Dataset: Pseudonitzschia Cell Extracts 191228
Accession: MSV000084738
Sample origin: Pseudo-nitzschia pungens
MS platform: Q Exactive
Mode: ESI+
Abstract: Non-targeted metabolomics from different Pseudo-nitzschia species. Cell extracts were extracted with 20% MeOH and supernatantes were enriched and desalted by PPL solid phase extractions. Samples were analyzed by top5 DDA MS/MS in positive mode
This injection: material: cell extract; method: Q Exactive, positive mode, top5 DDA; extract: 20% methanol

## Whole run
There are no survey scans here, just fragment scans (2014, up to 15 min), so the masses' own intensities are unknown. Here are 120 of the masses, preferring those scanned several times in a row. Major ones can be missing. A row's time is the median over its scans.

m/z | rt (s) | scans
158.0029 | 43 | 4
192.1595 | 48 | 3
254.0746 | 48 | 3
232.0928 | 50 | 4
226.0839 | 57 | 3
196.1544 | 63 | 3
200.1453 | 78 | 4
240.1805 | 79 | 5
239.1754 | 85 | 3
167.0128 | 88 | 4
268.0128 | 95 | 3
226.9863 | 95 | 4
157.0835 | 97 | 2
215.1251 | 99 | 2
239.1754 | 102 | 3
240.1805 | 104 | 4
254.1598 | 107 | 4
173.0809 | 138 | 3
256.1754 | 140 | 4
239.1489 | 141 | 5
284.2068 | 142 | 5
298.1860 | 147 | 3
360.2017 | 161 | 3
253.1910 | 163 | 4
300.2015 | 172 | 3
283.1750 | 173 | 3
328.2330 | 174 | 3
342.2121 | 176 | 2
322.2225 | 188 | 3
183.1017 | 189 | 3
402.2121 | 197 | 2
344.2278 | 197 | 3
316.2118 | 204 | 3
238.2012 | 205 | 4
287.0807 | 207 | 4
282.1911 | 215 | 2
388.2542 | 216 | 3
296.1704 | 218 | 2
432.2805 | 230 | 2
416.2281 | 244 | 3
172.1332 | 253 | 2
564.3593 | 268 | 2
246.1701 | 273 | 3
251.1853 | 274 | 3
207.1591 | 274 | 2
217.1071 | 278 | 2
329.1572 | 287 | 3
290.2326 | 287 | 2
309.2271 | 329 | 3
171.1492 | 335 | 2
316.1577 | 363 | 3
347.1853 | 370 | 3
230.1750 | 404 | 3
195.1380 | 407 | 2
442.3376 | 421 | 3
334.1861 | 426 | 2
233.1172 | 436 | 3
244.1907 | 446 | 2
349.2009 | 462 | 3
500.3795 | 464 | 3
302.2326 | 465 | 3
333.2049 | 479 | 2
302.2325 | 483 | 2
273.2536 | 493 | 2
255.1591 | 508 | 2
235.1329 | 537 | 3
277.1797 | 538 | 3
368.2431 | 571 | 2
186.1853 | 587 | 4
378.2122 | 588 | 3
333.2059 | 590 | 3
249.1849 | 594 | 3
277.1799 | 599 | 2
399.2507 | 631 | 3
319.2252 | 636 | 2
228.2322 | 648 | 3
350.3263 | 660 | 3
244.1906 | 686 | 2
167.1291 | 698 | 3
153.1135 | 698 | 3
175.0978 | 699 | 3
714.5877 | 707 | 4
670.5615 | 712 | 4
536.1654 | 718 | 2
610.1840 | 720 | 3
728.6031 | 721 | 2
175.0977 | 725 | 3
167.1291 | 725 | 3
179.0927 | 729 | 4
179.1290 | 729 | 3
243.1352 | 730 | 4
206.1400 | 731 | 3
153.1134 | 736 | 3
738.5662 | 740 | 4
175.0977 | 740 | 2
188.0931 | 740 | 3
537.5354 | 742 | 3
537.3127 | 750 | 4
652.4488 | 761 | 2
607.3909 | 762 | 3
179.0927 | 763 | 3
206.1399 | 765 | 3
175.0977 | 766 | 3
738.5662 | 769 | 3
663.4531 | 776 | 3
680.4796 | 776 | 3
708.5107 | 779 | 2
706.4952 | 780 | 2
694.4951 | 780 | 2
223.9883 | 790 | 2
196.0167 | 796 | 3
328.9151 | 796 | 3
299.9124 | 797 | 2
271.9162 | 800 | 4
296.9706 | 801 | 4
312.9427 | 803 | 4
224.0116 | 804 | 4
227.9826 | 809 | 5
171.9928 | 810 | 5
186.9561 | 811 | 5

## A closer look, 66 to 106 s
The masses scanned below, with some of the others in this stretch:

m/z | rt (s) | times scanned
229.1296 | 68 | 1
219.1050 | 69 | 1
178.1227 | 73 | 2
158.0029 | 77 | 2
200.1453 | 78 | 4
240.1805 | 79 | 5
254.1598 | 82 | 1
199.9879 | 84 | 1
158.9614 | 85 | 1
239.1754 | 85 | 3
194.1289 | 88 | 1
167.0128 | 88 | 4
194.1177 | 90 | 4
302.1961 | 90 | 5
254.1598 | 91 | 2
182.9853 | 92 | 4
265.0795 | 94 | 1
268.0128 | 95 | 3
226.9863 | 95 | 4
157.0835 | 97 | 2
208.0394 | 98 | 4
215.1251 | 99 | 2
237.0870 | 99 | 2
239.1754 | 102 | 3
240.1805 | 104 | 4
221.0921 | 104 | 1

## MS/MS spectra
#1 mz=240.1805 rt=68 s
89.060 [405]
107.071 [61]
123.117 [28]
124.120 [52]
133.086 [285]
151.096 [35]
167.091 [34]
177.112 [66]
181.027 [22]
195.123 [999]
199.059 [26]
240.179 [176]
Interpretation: Likely 3,6,9,12-Tetraoxatetradecan-1-ol, CCOCCOCCOCCOCCO (C10H22O5, [M+NH4]+). Class: Organooxygen compounds.
Peak formulas, by exact mass:
240.179 = C10H26NO5+ (precursor)
195.123 = C8H19O5+ (loss of C2H7N)
177.112 = C8H17O4+
107.071 = C4H11O3+
89.060 = C4H9O2+
Ranked candidates for C10H22O5 [M+NH4]+:
3,6,9,12-Tetraoxatetradecan-1-ol, CCOCCOCCOCCOCCO (72%)
other (28%)

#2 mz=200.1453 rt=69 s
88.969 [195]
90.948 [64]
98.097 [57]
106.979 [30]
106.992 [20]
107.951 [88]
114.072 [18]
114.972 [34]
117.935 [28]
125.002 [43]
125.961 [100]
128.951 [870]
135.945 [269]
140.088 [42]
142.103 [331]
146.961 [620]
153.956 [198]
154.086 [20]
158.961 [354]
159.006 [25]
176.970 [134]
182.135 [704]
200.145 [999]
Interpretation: Neutral losses: H2O to 182.135. Low-mass fragments fit 98.097 C6H12N+. Formula: undetermined. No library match.

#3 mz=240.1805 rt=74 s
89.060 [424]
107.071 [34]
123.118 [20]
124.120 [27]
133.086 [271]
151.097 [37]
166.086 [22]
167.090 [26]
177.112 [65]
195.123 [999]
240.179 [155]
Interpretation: Likely 3,6,9,12-Tetraoxatetradecan-1-ol, CCOCCOCCOCCOCCO (C10H22O5, [M+NH4]+).
Peak formulas, by exact mass:
240.179 = C10H26NO5+ (precursor)
195.123 = C8H19O5+ (loss of C2H7N)
177.112 = C8H17O4+
89.060 = C4H9O2+
Ranked candidates for C10H22O5 [M+NH4]+:
3,6,9,12-Tetraoxatetradecan-1-ol, CCOCCOCCOCCOCCO (73%)
other (27%)

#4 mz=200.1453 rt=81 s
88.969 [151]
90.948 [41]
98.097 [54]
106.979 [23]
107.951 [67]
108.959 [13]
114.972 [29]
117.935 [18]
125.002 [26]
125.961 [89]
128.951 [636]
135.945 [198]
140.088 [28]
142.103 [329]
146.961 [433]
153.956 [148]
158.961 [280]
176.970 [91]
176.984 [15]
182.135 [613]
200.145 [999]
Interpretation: Neutral losses: H2O to 182.135. Low-mass fragments fit 98.097 C6H12N+. Formula: undetermined. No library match.

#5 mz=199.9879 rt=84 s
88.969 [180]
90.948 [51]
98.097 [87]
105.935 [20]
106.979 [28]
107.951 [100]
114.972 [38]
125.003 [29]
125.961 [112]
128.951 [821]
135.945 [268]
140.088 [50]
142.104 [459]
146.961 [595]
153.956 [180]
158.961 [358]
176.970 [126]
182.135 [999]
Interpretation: Likely inorganic or metal-containing ion.

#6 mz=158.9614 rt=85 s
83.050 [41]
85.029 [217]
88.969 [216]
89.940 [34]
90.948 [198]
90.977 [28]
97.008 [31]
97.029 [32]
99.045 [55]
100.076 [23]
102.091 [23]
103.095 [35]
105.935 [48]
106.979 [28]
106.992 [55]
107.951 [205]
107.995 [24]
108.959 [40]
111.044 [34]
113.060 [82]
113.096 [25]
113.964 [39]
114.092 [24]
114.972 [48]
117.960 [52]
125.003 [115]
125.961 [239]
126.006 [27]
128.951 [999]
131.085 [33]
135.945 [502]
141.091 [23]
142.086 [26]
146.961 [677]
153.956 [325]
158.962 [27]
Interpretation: Likely salt cluster ion.

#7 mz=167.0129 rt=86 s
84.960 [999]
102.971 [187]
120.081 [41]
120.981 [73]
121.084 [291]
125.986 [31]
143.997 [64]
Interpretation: Likely inorganic or metal-containing ion. A better scan would help confirm this.

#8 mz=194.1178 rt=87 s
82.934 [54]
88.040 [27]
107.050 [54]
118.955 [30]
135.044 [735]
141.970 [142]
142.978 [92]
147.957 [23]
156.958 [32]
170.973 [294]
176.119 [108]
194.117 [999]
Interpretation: Tentative composition C11H16NO2+. This spectrum alone may not be enough to confirm it.
Peak formulas, by exact mass:
194.117 = C11H16NO2+ (precursor)
135.044 = C8H7O2+ (loss of C3H9N)
107.050 = C7H7O+ (loss of C4H9NO)

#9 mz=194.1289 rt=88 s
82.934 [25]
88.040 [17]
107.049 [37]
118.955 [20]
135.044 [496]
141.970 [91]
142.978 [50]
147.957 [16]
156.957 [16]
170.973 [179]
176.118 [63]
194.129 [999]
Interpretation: Tentative composition C10H16N3O+. This spectrum alone may not be enough to confirm it.

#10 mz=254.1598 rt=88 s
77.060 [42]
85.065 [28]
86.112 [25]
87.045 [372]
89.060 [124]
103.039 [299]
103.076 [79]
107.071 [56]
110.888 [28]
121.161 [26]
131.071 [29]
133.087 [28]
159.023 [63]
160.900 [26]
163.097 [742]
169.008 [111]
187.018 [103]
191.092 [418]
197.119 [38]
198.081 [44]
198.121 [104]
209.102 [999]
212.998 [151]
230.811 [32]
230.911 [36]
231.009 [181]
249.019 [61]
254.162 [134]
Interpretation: Ion C10H24NO6+, likely [M+NH4]+ of C10H20O6; structure open.
Peak formulas, by exact mass:
254.162 = C10H24NO6+ (precursor)
209.102 = C8H17O6+ (loss of C2H7N)
191.092 = C8H15O5+
163.097 = C7H15O4+ (loss of C3H9NO2)
107.071 = C4H11O3+
103.076 = C5H11O2+
103.039 = C4H7O3+
89.060 = C4H9O2+
87.045 = C4H7O2+
77.060 = C3H9O2+
Ranked candidates for C10H20O6 [M+NH4]+:
ethyl 2-[2-[2-(2-hydroxyethoxy)ethoxy]ethoxy]acetate, CCOC(=O)COCCOCCOCCO (23%)
other (77%)

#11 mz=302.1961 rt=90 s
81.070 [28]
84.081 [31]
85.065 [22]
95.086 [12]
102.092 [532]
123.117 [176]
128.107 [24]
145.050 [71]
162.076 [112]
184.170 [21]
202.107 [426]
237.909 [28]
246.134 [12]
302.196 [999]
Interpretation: [M+H]+ of C15H27NO5; a weak lead is CC1(C)CC(OC(=O)CCC(=O)O)CC(C)(C)N1CCO or something close to it.
Peak formulas, by exact mass:
302.196 = C15H28NO5+ (precursor)
202.107 = C9H16NO4+
162.076 = C6H12NO4+
145.050 = C6H9O4+
128.107 = C7H14NO+
123.117 = C9H15+
102.092 = C5H12NO+
85.065 = C5H9O+
84.081 = C5H10N+
81.070 = C6H9+

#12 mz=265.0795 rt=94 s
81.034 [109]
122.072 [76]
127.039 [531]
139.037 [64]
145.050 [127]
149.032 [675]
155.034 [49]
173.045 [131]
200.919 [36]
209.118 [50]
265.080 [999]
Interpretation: Tentatively Thymidine, Cc1cn(C2CC(O)C(CO)O2)c(=O)[nH]c1=O (C10H14N2O5, [M+Na]+).
Peak formulas, by exact mass:
265.080 = C10H14N2NaO5+ (precursor)
173.045 = C7H9O5+ (loss of C3H5N2Na)
155.034 = C7H7O4+
149.032 = C5H6N2NaO2+
145.050 = C6H9O4+
139.037 = C5H8NaO3+
127.039 = C6H7O3+
81.034 = C5H5O+
Ranked candidates for C10H14N2O5 [M+Na]+:
Thymidine, Cc1cn(C2CC(O)C(CO)O2)c(=O)[nH]c1=O (61%)
other (39%)

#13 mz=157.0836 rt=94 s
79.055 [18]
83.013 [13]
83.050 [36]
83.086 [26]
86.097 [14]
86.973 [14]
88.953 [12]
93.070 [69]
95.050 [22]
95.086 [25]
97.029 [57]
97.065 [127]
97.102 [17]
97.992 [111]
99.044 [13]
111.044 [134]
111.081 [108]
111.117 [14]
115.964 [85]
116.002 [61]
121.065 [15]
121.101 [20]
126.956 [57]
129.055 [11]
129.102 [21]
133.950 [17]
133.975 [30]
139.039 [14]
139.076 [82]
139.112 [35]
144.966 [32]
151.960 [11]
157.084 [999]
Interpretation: Low-mass fragments fit 111.044 C6H7O2+, 99.044 C5H7O2+, 97.029 C5H5O2+, 83.050 C5H7O+, 83.013 C4H3O2+. Formula: undetermined. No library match.

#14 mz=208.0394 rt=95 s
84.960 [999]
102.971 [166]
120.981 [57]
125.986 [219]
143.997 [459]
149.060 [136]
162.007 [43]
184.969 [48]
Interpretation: Likely calcium adduct ion: CaC7H10N3O2+.

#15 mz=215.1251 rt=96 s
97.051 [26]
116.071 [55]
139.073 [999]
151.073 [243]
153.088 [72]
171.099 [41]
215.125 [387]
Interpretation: [M+H]+ of C7H14N6O2; a weak lead is 2-N,4-N-bis(methoxymethyl)-1,3,5-triazine-2,4,6-triamine, COCNc1nc(N)nc(NCOC)n1 or something close to it.

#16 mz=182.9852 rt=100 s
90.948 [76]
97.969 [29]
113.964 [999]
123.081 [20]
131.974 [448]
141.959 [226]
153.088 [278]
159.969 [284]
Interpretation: Likely inorganic or metal-containing ion.

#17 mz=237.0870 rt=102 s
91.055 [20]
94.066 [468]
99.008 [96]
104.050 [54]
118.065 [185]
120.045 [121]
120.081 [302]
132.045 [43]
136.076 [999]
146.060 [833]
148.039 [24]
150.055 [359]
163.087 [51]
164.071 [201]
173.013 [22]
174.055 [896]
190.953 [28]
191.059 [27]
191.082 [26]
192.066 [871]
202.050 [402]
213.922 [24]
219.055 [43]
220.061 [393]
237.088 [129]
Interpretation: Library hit: Formylkynurenine; C11H12N2O4; [M+H]+; NC(CC(=O)c1ccccc1NC=O)C(=O)O.
Peak formulas, by exact mass:
237.088 = C11H13N2O4+ (precursor)
220.061 = C11H10NO4+ (loss of NH3)
202.050 = C11H8NO3+ (loss of H2O + NH3)
192.066 = C10H10NO3+ (loss of CH3NO)
191.082 = C10H11N2O2+ (loss of CH2O2)
174.055 = C10H8NO2+ (loss of CH5NO2)
164.071 = C9H10NO2+ (loss of C2H3NO2)
163.087 = C9H11N2O+ (loss of C2H2O3)
150.055 = C8H8NO2+ (loss of C3H5NO2)
148.039 = C8H6NO2+ (loss of C3H7NO2)
146.060 = C9H8NO+ (loss of C2H5NO3)
136.076 = C8H10NO+
132.045 = C8H6NO+
120.045 = C7H6NO+
118.065 = C8H8N+
104.050 = C7H6N+
99.008 = C4H3O3+
94.066 = C6H8N+
91.055 = C7H7+

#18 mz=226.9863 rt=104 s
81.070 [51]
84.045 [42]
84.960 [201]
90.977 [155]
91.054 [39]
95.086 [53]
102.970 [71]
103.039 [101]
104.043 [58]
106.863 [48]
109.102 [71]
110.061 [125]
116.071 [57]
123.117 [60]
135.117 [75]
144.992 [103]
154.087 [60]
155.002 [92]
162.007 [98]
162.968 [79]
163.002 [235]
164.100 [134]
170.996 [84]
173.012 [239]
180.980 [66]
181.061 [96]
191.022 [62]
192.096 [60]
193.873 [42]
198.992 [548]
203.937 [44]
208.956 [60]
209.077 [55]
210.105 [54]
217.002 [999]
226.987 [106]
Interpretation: Likely metal adduct ion.

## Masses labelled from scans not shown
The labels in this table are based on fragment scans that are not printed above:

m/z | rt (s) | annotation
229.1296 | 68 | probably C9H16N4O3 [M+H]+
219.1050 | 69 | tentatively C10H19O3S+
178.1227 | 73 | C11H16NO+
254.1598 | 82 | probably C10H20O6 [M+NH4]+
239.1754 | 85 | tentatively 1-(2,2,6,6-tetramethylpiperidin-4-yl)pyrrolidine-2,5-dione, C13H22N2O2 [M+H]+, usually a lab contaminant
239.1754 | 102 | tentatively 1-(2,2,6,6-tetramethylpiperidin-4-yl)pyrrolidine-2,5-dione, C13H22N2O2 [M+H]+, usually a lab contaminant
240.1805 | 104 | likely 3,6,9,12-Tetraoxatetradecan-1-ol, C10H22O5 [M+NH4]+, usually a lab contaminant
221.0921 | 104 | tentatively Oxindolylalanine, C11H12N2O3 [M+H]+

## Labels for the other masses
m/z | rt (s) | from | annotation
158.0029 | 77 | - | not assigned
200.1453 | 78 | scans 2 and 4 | not assigned
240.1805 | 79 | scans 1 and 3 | likely 3,6,9,12-Tetraoxatetradecan-1-ol, C10H22O5 [M+NH4]+, usually a lab contaminant
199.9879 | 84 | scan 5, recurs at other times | probably an inorganic or metal-containing ion (perhaps background, or a peak's tail)
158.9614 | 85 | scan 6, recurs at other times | probably a salt cluster ion (perhaps background, or a peak's tail)
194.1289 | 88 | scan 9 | tentatively C10H16N3O+
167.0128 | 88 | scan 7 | probably an inorganic or metal-containing ion
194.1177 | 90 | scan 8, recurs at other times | tentatively C11H16NO2+ (perhaps background, or a peak's tail)
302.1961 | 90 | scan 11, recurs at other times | tentatively CC1(C)CC(OC(=O)CCC(=O)O)CC(C)(C)N1CCO or an isomer, C15H27NO5 [M+H]+, usually a lab contaminant (perhaps background, or a peak's tail)
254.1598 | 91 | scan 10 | probably C10H20O6 [M+NH4]+
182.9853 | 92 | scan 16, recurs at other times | probably an inorganic or metal-containing ion (perhaps background, or a peak's tail)
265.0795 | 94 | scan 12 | tentatively Thymidine, C10H14N2O5 [M+Na]+
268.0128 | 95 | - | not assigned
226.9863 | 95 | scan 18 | probably a metal adduct ion
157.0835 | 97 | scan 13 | not assigned
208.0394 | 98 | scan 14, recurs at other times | probably a calcium adduct ion (perhaps background, or a peak's tail)
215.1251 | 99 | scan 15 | tentatively 2-N,4-N-bis(methoxymethyl)-1,3,5-triazine-2,4,6-triamine or an isomer, C7H14N6O2 [M+H]+, usually a lab contaminant
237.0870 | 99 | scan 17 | putatively Formylkynurenine, C11H12N2O4 [M+H]+